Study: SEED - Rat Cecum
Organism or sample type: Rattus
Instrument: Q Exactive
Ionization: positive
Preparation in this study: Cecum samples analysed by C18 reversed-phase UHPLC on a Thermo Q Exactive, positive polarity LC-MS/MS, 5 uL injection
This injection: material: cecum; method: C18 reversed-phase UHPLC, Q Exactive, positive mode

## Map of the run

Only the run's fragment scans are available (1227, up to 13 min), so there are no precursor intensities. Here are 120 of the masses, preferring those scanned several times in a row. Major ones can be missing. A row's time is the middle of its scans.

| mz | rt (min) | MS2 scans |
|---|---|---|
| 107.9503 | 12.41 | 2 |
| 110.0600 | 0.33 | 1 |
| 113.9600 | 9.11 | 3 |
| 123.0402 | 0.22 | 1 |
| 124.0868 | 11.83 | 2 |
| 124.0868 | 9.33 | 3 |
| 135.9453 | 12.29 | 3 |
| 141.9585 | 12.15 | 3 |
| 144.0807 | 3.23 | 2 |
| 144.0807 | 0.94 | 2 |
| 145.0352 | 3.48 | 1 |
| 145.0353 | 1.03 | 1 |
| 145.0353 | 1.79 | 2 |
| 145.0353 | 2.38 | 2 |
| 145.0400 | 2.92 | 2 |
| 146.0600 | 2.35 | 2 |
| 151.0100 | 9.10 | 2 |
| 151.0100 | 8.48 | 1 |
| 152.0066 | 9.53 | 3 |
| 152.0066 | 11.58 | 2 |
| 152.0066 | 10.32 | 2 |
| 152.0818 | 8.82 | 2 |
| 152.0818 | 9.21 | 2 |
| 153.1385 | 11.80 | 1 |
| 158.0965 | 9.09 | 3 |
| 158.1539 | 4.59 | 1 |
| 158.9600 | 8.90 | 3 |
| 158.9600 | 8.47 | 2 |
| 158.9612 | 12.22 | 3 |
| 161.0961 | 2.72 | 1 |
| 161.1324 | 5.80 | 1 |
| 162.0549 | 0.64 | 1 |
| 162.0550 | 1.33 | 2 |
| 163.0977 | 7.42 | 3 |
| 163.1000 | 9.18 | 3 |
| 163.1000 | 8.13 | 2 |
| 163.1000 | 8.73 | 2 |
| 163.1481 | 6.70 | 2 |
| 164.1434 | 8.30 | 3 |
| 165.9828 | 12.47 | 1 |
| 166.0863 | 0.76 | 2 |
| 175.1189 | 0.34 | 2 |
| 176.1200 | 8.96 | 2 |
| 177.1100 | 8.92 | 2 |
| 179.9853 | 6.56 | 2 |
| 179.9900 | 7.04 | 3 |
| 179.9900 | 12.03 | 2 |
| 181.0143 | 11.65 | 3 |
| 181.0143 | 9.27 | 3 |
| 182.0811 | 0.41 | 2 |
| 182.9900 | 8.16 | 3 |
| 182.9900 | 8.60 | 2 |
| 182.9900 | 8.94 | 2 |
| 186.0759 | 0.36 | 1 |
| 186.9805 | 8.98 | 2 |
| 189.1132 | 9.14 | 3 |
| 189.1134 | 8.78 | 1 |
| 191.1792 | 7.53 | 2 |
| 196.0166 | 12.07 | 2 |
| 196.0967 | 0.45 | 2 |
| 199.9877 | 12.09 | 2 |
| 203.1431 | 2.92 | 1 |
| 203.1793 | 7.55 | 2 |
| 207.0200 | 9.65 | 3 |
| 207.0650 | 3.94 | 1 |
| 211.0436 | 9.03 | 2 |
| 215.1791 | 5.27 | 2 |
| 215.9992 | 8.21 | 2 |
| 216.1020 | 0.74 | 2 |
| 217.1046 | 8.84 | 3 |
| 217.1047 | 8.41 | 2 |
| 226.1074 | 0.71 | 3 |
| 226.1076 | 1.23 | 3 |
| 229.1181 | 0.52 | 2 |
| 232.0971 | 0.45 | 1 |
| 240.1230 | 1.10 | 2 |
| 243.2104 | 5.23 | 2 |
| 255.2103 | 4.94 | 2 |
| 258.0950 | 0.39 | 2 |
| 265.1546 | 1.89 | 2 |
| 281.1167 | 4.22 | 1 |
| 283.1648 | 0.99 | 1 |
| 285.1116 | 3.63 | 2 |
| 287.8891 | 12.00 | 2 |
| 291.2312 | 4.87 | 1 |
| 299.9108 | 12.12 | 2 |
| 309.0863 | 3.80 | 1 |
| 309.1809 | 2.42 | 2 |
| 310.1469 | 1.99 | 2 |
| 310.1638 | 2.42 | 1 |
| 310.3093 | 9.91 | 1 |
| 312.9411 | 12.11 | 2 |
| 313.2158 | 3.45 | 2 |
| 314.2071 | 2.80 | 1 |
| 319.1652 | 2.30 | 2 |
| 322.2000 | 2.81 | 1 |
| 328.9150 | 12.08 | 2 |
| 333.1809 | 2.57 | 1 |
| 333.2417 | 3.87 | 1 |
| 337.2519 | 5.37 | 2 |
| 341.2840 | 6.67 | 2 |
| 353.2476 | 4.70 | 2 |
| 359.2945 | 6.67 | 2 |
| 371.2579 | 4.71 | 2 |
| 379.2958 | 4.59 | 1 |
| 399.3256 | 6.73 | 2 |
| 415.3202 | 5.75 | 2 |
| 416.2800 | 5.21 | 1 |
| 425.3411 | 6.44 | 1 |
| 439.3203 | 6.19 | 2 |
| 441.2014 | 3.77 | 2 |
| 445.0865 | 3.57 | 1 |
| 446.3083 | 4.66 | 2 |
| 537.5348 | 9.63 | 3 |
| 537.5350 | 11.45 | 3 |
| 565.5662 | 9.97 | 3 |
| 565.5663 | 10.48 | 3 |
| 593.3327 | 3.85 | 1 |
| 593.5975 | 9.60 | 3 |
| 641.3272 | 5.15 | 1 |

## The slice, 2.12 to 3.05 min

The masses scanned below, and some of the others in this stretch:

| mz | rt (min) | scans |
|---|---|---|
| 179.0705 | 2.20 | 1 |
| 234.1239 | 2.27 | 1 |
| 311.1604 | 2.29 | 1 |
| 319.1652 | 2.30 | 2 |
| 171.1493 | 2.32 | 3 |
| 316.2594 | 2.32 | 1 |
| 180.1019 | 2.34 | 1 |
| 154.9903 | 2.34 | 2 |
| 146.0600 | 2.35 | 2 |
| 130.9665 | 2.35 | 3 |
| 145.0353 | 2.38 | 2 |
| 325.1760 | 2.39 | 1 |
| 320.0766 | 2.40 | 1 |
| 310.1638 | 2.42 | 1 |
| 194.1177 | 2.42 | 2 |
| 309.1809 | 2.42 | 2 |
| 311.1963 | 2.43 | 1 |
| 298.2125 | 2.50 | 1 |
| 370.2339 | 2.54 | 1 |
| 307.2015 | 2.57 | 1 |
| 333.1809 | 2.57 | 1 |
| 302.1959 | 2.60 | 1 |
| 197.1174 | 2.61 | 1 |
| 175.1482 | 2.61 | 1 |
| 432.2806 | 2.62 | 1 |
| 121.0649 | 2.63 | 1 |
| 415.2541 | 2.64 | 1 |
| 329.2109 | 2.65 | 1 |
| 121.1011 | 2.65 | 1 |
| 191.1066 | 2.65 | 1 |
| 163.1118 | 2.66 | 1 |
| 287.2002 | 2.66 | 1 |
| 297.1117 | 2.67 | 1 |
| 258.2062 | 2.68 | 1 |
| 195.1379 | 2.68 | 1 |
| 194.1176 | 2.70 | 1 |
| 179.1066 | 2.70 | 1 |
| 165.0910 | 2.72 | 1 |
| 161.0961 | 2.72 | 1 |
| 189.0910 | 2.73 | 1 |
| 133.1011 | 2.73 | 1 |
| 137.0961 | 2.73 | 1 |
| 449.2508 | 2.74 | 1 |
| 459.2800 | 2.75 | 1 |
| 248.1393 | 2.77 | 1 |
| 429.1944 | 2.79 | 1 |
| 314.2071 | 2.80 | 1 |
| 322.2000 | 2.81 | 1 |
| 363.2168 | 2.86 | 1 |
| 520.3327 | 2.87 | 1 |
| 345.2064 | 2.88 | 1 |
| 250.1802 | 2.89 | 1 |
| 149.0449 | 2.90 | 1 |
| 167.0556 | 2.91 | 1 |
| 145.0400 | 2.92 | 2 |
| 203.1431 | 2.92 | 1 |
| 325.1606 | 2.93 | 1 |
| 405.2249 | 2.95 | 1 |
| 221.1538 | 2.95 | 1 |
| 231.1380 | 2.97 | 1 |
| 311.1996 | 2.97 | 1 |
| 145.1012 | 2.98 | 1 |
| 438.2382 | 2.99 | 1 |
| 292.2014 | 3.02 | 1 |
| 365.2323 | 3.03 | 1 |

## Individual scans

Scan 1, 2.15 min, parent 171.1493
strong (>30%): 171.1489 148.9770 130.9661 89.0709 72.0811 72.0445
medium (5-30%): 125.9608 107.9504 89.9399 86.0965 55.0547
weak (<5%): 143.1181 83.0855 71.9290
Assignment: Tentative composition C9H19N2O+. Much of the strong signal is not assigned to this ion.

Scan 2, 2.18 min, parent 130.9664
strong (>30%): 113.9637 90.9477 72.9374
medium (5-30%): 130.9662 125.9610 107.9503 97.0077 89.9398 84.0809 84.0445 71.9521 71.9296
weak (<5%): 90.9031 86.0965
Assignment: Likely inorganic or metal-containing ion. (p = 0.80)

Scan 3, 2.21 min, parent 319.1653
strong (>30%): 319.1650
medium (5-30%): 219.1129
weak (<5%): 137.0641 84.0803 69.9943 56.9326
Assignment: Tentative composition C17H23N2O4+. (p = 0.68).
Peaks: 84.0803 C5H10N+ | 219.1129 C12H15N2O2+ loss of C5H8O2 | 319.1650 precursor

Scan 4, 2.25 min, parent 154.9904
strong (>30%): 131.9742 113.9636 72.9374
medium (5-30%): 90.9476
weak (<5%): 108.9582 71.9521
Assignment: Likely inorganic or metal-containing ion. (p = 0.80)

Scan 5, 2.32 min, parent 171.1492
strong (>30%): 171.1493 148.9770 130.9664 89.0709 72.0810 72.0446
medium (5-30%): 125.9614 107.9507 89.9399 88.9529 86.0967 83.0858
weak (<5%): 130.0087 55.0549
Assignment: Tentative composition C9H19N2O+.

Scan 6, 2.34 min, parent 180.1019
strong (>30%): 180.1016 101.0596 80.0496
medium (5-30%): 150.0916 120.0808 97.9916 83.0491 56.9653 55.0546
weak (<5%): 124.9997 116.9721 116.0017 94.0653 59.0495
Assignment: The ion is C10H14NO2+. (p = 1.00).
Peaks: 55.0546 C4H7+ loss of C6H7NO2 | 80.0496 C5H6N+ loss of C5H8O2 | 83.0491 C5H7O+ loss of C5H7NO | 94.0653 C6H8N+ loss of C4H6O2 | 101.0596 C5H9O2+ loss of C5H5N | 120.0808 C8H10N+ loss of C2H4O2 | 150.0916 C9H12NO+ loss of CH2O | 180.1016 precursor
Chance of each structure for C10H14NO2 [M]+: 0.29 carboxybutylpyridinium, O=C(O)CCCC[n+]1ccccc1 | 0.71 other

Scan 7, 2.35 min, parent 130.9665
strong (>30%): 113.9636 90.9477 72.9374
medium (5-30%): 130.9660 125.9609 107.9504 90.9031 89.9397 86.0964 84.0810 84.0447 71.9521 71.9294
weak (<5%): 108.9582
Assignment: Likely inorganic or metal-containing ion. (p = 0.80)

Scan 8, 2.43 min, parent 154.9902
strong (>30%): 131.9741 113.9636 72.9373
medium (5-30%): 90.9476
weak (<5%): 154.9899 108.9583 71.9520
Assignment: Likely inorganic or metal-containing ion. (p = 0.80)

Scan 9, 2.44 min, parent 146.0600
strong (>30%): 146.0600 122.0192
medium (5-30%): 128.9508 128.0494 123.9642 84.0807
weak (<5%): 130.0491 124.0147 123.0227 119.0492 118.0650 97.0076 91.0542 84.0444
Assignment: The ion is C9H8NO+.

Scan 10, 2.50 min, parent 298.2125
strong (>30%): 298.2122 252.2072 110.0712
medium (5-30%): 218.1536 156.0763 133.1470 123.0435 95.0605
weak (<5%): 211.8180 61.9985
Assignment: C15H28N3O3+; most likely C15H27N3O3 as [M+H]+. No structure assigned. (p = 0.74).
Peaks: 95.0605 C5H7N2+ | 110.0712 C5H8N3+ loss of C10H20O3 | 123.0435 C7H7O2+ loss of C8H21N3O | 156.0763 C6H10N3O2+ loss of C9H18O | 218.1536 C14H20NO+ | 252.2072 C14H26N3O+ loss of CH2O2 | 298.2122 precursor

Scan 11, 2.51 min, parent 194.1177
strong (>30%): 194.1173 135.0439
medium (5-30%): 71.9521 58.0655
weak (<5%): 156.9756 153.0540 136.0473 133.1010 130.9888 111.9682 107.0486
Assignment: Tentatively (4-carboxyphenyl)methyl-trimethylazanium, C[N+](C)(C)Cc1ccc(C(=O)O)cc1 (C11H16NO2, [M]+). (p = 0.57).
Peaks: 58.0655 C3H8N+ loss of C8H8O2 | 135.0439 C8H7O2+ loss of C3H9N | 194.1173 precursor
Chance of each structure for C11H16NO2 [M]+: 0.57 (4-carboxyphenyl)methyl-trimethylazanium, C[N+](C)(C)Cc1ccc(C(=O)O)cc1 | 0.06 (3-carboxyphenyl)methyl-trimethylazanium, C[N+](C)(C)Cc1cccc(C(=O)O)c1 | 0.37 other

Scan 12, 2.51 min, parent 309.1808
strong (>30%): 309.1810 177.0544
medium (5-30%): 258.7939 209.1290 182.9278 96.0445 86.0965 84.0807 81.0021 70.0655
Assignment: Tentative composition C16H25N2O4+. (p = 0.73).
Peaks: 70.0655 C4H8N+ | 84.0807 C5H10N+ | 86.0965 C5H12N+ | 96.0445 C5H6NO+ | 177.0544 C10H9O3+ loss of C6H16N2O | 209.1290 C11H17N2O2+ loss of C5H8O2 | 309.1810 precursor

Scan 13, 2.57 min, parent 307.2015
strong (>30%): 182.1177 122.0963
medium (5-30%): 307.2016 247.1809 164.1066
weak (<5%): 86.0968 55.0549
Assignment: Tentative composition C17H27N2O3+. (p = 0.51).
Peaks: 55.0549 C4H7+ | 86.0968 C5H12N+ | 122.0963 C8H12N+ loss of C9H15NO3 | 164.1066 C10H14NO+ loss of C7H13NO2 | 182.1177 C10H16NO2+ loss of C7H11NO | 247.1809 C15H23N2O+ loss of C2H4O2 | 307.2016 precursor

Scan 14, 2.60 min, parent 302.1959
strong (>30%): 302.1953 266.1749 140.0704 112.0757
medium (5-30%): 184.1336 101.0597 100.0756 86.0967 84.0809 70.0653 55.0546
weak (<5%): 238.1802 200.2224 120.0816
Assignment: C15H28NO5+; most likely C15H27NO5 as [M+H]+. No structure assigned. (p = 0.92).
Peaks: 55.0546 C4H7+ | 70.0653 C4H8N+ | 84.0809 C5H10N+ | 86.0967 C5H12N+ | 100.0756 C5H10NO+ | 101.0597 C5H9O2+ | 112.0757 C6H10NO+ loss of C9H18O4 | 120.0816 C8H10N+ | 140.0704 C7H10NO2+ loss of C8H18O3 | 184.1336 C10H18NO2+ loss of C5H10O3 | 238.1802 C14H24NO2+ loss of CH2O2 + H2O | 266.1749 C15H24NO3+ loss of 2 H2O | 302.1953 precursor

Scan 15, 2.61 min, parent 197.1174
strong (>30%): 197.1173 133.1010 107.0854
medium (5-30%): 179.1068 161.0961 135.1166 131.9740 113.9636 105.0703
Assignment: Level 3: C11H16O3 | [M+H]+ | Loliolide or isomer | CC1(C)CC(O)CC2(C)OC(=O)C=C12.
Peaks: 105.0703 C8H9+ loss of C3H8O3 | 107.0854 C8H11+ loss of C3H6O3 | 133.1010 C10H13+ loss of CH2O2 + H2O | 135.1166 C10H15+ loss of CH2O3 | 161.0961 C11H13O+ loss of 2 H2O | 179.1068 C11H15O2+ loss of H2O | 197.1173 precursor

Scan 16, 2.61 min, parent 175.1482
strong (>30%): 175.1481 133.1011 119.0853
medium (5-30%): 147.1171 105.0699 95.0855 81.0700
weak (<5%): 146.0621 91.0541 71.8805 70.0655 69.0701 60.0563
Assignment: The ion is C13H19+. (p = 1.00).
Peaks: 69.0701 C5H9+ loss of C8H10 | 81.0700 C6H9+ loss of C7H10 | 91.0541 C7H7+ loss of C6H12 | 95.0855 C7H11+ loss of C6H8 | 105.0699 C8H9+ loss of C5H10 | 119.0853 C9H11+ loss of C4H8 | 133.1011 C10H13+ loss of C3H6 | 147.1171 C11H15+ loss of C2H4 | 175.1481 precursor
Chance of each structure for C13H20O [M+H-H2O]+: 0.12 2,5,5-trimethyl-1,3,6,7-tetrahydronaphthalen-2-ol, CC1(O)CC=C2C(=CCCC2(C)C)C1 | 0.03 CC1=CC2=CC(O)CC(C)(C)C2CC1 (in silico) | 0.85 other

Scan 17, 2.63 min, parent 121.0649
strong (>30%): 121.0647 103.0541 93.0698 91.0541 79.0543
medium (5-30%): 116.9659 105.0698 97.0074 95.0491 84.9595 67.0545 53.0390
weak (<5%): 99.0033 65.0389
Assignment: The ion is C8H9O+. (p = 1.00).
Peaks: 53.0390 C4H5+ loss of C4H4O | 67.0545 C5H7+ loss of C3H2O | 79.0543 C6H7+ loss of C2H2O | 91.0541 C7H7+ loss of CH2O | 93.0698 C7H9+ loss of CO | 95.0491 C6H7O+ loss of C2H2 | 103.0541 C8H7+ loss of H2O | 121.0647 precursor

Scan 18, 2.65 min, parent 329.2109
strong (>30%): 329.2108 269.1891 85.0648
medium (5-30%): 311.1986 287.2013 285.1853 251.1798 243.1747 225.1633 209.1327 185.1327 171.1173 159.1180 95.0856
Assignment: The ion is C21H29O3+. (p = 1.00).
Peaks: 85.0648 C5H9O+ | 95.0856 C7H11+ | 171.1173 C13H15+ loss of C8H14O3 | 185.1327 C14H17+ loss of C7H12O3 | 209.1327 C16H17+ loss of C5H12O3 | 225.1633 C17H21+ loss of C4H8O3 | 243.1747 C17H23O+ loss of C4H6O2 | 251.1798 C19H23+ loss of C2H6O3 | 269.1891 C19H25O+ loss of C2H4O2 | 285.1853 C19H25O2+ loss of C2H4O | 287.2013 C19H27O2+ loss of C2H2O | 329.2108 precursor
Chance of each structure for C21H28O3 [M+H]+: 0.08 CC(=O)C1CCC2C3CCC45OC4C(=O)CCC5(C)C3=CCC12C | 0.08 11-Ketoprogesterone, CC(=O)C1CCC2C3CCC4=CC(=O)CCC4(C)C3C(=O)CC12C | 0.03 CC(=O)OC1=CC2=CCC3C4CCC(=O)C4(C)CCC3C2(C)CC1 | 0.81 other

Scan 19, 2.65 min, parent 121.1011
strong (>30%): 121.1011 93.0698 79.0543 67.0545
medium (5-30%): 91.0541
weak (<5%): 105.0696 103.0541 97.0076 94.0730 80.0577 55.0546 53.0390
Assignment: The ion is C9H13+. (p = 1.00).
Peaks: 55.0546 C4H7+ loss of C5H6 | 67.0545 C5H7+ loss of C4H6 | 79.0543 C6H7+ loss of C3H6 | 91.0541 C7H7+ loss of C2H6 | 93.0698 C7H9+ loss of C2H4 | 121.1011 precursor

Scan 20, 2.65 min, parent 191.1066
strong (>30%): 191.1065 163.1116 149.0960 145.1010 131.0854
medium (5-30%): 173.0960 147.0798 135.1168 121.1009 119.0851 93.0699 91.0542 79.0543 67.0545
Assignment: The ion is C12H15O2+. (p = 1.00).
Peaks: 67.0545 C5H7+ loss of C7H8O2 | 79.0543 C6H7+ loss of C6H8O2 | 91.0542 C7H7+ loss of C5H8O2 | 93.0699 C7H9+ loss of C5H6O2 | 119.0851 C9H11+ loss of C3H4O2 | 121.1009 C9H13+ loss of C3H2O2 | 131.0854 C10H11+ loss of C2H4O2 | 135.1168 C10H15+ loss of C2O2 | 145.1010 C11H13+ loss of CH2O2 | 147.0798 C10H11O+ loss of C2H4O | 149.0960 C10H13O+ loss of C2H2O | 163.1116 C11H15O+ loss of CO | 173.0960 C12H13O+ loss of H2O | 191.1065 precursor

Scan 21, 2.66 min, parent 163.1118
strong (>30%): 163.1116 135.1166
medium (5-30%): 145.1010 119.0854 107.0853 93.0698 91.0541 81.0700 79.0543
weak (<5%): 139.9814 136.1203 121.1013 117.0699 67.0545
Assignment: The ion is C11H15O+. (p = 1.00).
Peaks: 67.0545 C5H7+ loss of C6H8O | 79.0543 C6H7+ loss of C5H8O | 81.0700 C6H9+ loss of C5H6O | 91.0541 C7H7+ loss of C4H8O | 93.0698 C7H9+ loss of C4H6O | 107.0853 C8H11+ loss of C3H4O | 117.0699 C9H9+ loss of C2H6O | 119.0854 C9H11+ loss of C2H4O | 121.1013 C9H13+ loss of C2H2O | 135.1166 C10H15+ loss of CO | 145.1010 C11H13+ loss of H2O | 163.1116 precursor

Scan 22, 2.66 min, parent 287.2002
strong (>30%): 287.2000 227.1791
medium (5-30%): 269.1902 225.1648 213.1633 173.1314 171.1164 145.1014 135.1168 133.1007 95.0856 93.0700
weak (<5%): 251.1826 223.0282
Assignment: The ion is C19H27O2+. (p = 0.99).
Peaks: 93.0700 C7H9+ loss of C12H18O2 | 95.0856 C7H11+ loss of C12H16O2 | 133.1007 C10H13+ loss of C9H14O2 | 135.1168 C10H15+ loss of C9H12O2 | 145.1014 C11H13+ loss of C8H14O2 | 171.1164 C13H15+ loss of C6H12O2 | 173.1314 C13H17+ loss of C6H10O2 | 213.1633 C16H21+ loss of C3H6O2 | 227.1791 C17H23+ loss of C2H4O2 | 269.1902 C19H25O+ loss of H2O | 287.2000 precursor

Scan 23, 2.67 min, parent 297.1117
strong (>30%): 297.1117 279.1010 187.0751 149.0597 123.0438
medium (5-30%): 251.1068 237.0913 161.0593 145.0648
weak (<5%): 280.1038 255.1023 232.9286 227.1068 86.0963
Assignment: The ion is C18H17O4+. (p = 1.00).
Peaks: 123.0438 C7H7O2+ loss of C11H10O2 | 145.0648 C10H9O+ loss of C8H8O3 | 149.0597 C9H9O2+ loss of C9H8O2 | 161.0593 C10H9O2+ loss of C8H8O2 | 187.0751 C12H11O2+ loss of C6H6O2 | 227.1068 C15H15O2+ loss of C3H2O2 | 237.0913 C16H13O2+ loss of C2H4O2 | 251.1068 C17H15O2+ loss of CH2O2 | 255.1023 C16H15O3+ loss of C2H2O | 279.1010 C18H15O3+ loss of H2O | 297.1117 precursor

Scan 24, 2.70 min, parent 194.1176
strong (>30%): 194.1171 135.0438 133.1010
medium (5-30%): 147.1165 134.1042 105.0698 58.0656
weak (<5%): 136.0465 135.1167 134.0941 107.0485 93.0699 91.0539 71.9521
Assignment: The ion is C11H16NO2+. (p = 1.00).
Peaks: 58.0656 C3H8N+ loss of C8H8O2 | 105.0698 C8H9+ loss of C3H7NO2 | 107.0485 C7H7O+ loss of C4H9NO | 133.1010 C10H13+ loss of CH3NO2 | 135.0438 C8H7O2+ loss of C3H9N | 135.1167 C10H15+ loss of CHNO2 | 194.1171 precursor

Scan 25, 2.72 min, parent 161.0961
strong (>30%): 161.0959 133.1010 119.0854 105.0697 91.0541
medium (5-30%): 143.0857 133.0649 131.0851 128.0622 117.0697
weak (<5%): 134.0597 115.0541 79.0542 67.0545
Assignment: The ion is C11H13O+. (p = 1.00).
Peaks: 67.0545 C5H7+ loss of C6H6O | 79.0542 C6H7+ loss of C5H6O | 91.0541 C7H7+ loss of C4H6O | 105.0697 C8H9+ loss of C3H4O | 115.0541 C9H7+ loss of C2H6O | 117.0697 C9H9+ loss of C2H4O | 119.0854 C9H11+ loss of C2H2O | 128.0622 C10H8+• | 131.0851 C10H11+ loss of CH2O | 133.0649 C9H9O+ loss of C2H4 | 133.1010 C10H13+ loss of CO | 143.0857 C11H11+ loss of H2O | 161.0959 precursor

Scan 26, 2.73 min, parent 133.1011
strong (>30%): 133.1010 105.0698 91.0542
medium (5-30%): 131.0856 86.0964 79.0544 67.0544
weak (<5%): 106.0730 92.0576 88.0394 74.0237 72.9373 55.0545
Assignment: Precursor ion composition C10H13+; no structure assigned.
Peaks: 67.0544 C5H7+ loss of C5H6 | 79.0544 C6H7+ loss of C4H6 | 91.0542 C7H7+ loss of C3H6 | 105.0698 C8H9+ loss of C2H4 | 133.1010 precursor

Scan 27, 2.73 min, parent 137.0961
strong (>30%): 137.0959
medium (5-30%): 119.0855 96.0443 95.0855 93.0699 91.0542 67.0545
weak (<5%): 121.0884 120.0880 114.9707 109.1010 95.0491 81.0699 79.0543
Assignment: The ion is C9H13O+. (p = 1.00).
Peaks: 67.0545 C5H7+ loss of C4H6O | 79.0543 C6H7+ loss of C3H6O | 81.0699 C6H9+ loss of C3H4O | 91.0542 C7H7+ loss of C2H6O | 93.0699 C7H9+ loss of C2H4O | 95.0491 C6H7O+ loss of C3H6 | 95.0855 C7H11+ loss of C2H2O | 109.1010 C8H13+ loss of CO | 119.0855 C9H11+ loss of H2O | 137.0959 precursor

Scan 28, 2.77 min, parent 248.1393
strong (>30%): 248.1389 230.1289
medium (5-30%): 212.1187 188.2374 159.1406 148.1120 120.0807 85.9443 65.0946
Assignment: Tentative composition C13H18N3O2+. (p = 0.81).
Peaks: 120.0807 C8H10N+ loss of C5H8N2O2 | 148.1120 C10H14N+ loss of C3H4N2O2 | 212.1187 C13H14N3+ loss of 2 H2O | 230.1289 C13H16N3O+ loss of H2O | 248.1389 precursor
Chance of each structure for C13H17N3O2 [M+H]+: 0.06 OC12ONC(c3ccccn3)C1N1CCC2CC1 | 0.04 5-[(3-cyano-4,6-dimethyl-2-pyridinyl)amino]pentanoic acid, Cc1cc(C)c(C#N)c(NCCCCC(=O)O)n1 | 0.90 other

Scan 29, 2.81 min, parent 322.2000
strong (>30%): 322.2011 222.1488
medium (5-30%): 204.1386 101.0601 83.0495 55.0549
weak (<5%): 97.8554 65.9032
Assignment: The ion is C18H28NO4+. (p = 1.00).
Peaks: 55.0549 C4H7+ | 83.0495 C5H7O+ | 101.0601 C5H9O2+ | 204.1386 C13H18NO+ loss of C5H10O3 | 222.1488 C13H20NO2+ loss of C5H8O2 | 322.2011 precursor

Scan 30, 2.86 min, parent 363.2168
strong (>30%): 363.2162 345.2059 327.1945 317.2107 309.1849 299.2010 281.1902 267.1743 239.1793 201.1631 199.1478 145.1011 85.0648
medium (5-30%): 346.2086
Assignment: C21H31O5+; most likely C21H30O5 as [M+H]+. No structure assigned. (p = 0.91). Likely class: Steroids and steroid derivatives.
Peaks: 85.0648 C5H9O+ | 145.1011 C11H13+ | 199.1478 C15H19+ loss of C6H12O5 | 201.1631 C15H21+ loss of C6H10O5 | 239.1793 C18H23+ loss of C3H8O5 | 267.1743 C19H23O+ | 281.1902 C20H25O+ | 299.2010 C20H27O2+ loss of CH2O2 + H2O | 309.1849 C21H25O2+ loss of 3 H2O | 317.2107 C20H29O3+ loss of CH2O2 | 327.1945 C21H27O3+ loss of 2 H2O | 345.2059 C21H29O4+ loss of H2O | 363.2162 precursor
Chance of each structure for C21H30O5 [M+H]+: 0.10 5beta-Dihydroaldosterone, CC12CCC(=O)CC1CCC1C2C(O)CC2(C=O)C(C(=O)CO)CCC12 | 0.05 CC(=O)C1CCC2C3CCC4CC(=O)CCC4(C)C3C(O)CC12C(=O)O | 0.85 other

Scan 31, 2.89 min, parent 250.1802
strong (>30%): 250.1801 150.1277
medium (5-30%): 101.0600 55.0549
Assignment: The ion is C15H24NO2+. (p = 1.00).
Peaks: 55.0549 C4H7+ loss of C11H17NO2 | 101.0600 C5H9O2+ loss of C10H15N | 150.1277 C10H16N+ loss of C5H8O2 | 250.1801 precursor

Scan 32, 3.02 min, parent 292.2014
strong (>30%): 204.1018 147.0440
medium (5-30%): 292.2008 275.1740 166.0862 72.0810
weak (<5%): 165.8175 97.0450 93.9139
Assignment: The ion is C16H26N3O2+. (p = 0.99).
Peaks: 72.0810 C4H10N+ | 147.0440 C9H7O2+ loss of C7H19N3 | 166.0862 C9H12NO2+ loss of C7H14N2 | 204.1018 C12H14NO2+ loss of C4H12N2 | 292.2008 precursor

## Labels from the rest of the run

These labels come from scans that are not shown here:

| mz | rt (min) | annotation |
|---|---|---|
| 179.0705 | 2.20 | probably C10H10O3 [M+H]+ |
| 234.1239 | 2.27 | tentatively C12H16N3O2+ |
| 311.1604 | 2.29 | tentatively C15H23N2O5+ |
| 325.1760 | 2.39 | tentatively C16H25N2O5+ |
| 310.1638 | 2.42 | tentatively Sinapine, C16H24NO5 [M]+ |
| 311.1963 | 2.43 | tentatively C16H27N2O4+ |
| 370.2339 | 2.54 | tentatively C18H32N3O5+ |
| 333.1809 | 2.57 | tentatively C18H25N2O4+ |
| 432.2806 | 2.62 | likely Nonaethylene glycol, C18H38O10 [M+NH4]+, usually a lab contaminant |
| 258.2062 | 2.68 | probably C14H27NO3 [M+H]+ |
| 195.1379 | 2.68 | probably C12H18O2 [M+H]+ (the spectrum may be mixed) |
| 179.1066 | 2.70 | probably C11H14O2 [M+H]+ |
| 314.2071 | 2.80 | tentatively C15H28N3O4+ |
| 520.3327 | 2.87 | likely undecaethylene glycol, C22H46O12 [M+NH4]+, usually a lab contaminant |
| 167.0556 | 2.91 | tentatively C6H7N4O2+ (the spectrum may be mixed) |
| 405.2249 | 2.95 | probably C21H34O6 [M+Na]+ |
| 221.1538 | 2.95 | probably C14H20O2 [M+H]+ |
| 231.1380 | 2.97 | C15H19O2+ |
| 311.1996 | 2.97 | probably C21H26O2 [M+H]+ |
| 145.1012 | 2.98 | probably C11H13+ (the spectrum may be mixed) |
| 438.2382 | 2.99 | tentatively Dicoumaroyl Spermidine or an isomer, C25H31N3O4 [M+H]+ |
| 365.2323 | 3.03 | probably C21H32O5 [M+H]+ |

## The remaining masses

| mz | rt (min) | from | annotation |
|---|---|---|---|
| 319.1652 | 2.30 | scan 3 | tentatively C17H23N2O4+ |
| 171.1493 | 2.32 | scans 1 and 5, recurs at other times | tentatively C9H19N2O+ (the spectrum may be mixed) (perhaps background, or a peak's tail) |
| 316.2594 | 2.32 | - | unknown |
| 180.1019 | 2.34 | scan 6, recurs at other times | C10H14NO2+ (perhaps background, or a peak's tail) |
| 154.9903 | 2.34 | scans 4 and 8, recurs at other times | probably an inorganic or metal-containing ion (perhaps background, or a peak's tail) |
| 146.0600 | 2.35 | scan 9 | probably C9H8NO+ |
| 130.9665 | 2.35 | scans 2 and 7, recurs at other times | probably an inorganic or metal-containing ion (perhaps background, or a peak's tail) |
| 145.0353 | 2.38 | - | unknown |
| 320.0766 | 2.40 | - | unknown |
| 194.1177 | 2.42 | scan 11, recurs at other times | tentatively (4-carboxyphenyl)methyl-trimethylazanium, C11H16NO2 [M]+, usually a lab contaminant (perhaps background, or a peak's tail) |
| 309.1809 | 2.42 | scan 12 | tentatively C16H25N2O4+ |
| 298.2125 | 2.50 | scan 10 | probably C15H27N3O3 [M+H]+ |
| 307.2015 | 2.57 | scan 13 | tentatively C17H27N2O3+ |
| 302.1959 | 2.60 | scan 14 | probably C15H27NO5 [M+H]+ |
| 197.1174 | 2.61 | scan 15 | tentatively Loliolide or an isomer, C11H16O3 [M+H]+ |
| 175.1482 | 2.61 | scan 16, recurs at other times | C13H19+ (perhaps background, or a peak's tail) |
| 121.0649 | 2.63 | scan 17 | C8H9O+ |
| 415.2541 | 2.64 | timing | probably [M+H]+ of the molecule that gives 432.2806 (likely Nonaethylene glycol), usually a lab contaminant |
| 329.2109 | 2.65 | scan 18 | C21H29O3+ |
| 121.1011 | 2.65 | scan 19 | C9H13+ |
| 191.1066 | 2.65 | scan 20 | C12H15O2+ |
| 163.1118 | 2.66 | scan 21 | C11H15O+ |
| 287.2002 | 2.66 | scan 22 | C19H27O2+ |
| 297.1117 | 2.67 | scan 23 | C18H17O4+ |
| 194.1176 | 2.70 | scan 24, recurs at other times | C11H16NO2+ (perhaps background, or a peak's tail) |
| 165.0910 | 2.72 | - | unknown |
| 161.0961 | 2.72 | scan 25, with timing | probably [M+H-H2O]+ of the molecule that gives 179.1066 (C11H14O2) |
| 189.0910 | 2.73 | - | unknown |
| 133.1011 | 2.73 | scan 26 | C10H13+ |
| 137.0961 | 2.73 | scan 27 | C9H13O+ |
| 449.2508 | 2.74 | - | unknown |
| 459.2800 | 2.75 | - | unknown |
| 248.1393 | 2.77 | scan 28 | tentatively C13H18N3O2+ |
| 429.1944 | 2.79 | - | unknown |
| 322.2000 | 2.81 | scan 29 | C18H28NO4+ |
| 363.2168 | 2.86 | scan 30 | probably C21H30O5 [M+H]+ |
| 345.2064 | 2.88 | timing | probably [M+H-H2O]+ of the molecule that gives 363.2168 (C21H30O5) |
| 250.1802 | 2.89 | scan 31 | C15H24NO2+ |
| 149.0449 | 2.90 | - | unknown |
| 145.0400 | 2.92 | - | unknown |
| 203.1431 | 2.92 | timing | probably [M+H-H2O]+ of the molecule that gives 221.1538 (C14H20O2) |
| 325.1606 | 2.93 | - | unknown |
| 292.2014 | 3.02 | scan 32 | C16H26N3O2+ |

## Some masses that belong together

- At 2.62 min, 2 masses probably come from one molecule, likely Nonaethylene glycol (C18H38O10), usually a lab contaminant: 432.2806 [M+NH4]+ and 415.2541 [M+H]+.
- At 2.70 min, 2 masses probably come from one molecule, C11H14O2: 179.1066 [M+H]+ and 161.0961 [M+H-H2O]+.
- At 2.86 min, 2 masses probably come from one molecule, C21H30O5: 363.2168 [M+H]+ and 345.2064 [M+H-H2O]+.
- At 2.95 min, 2 masses probably come from one molecule, C14H20O2: 221.1538 [M+H]+ and 203.1431 [M+H-H2O]+.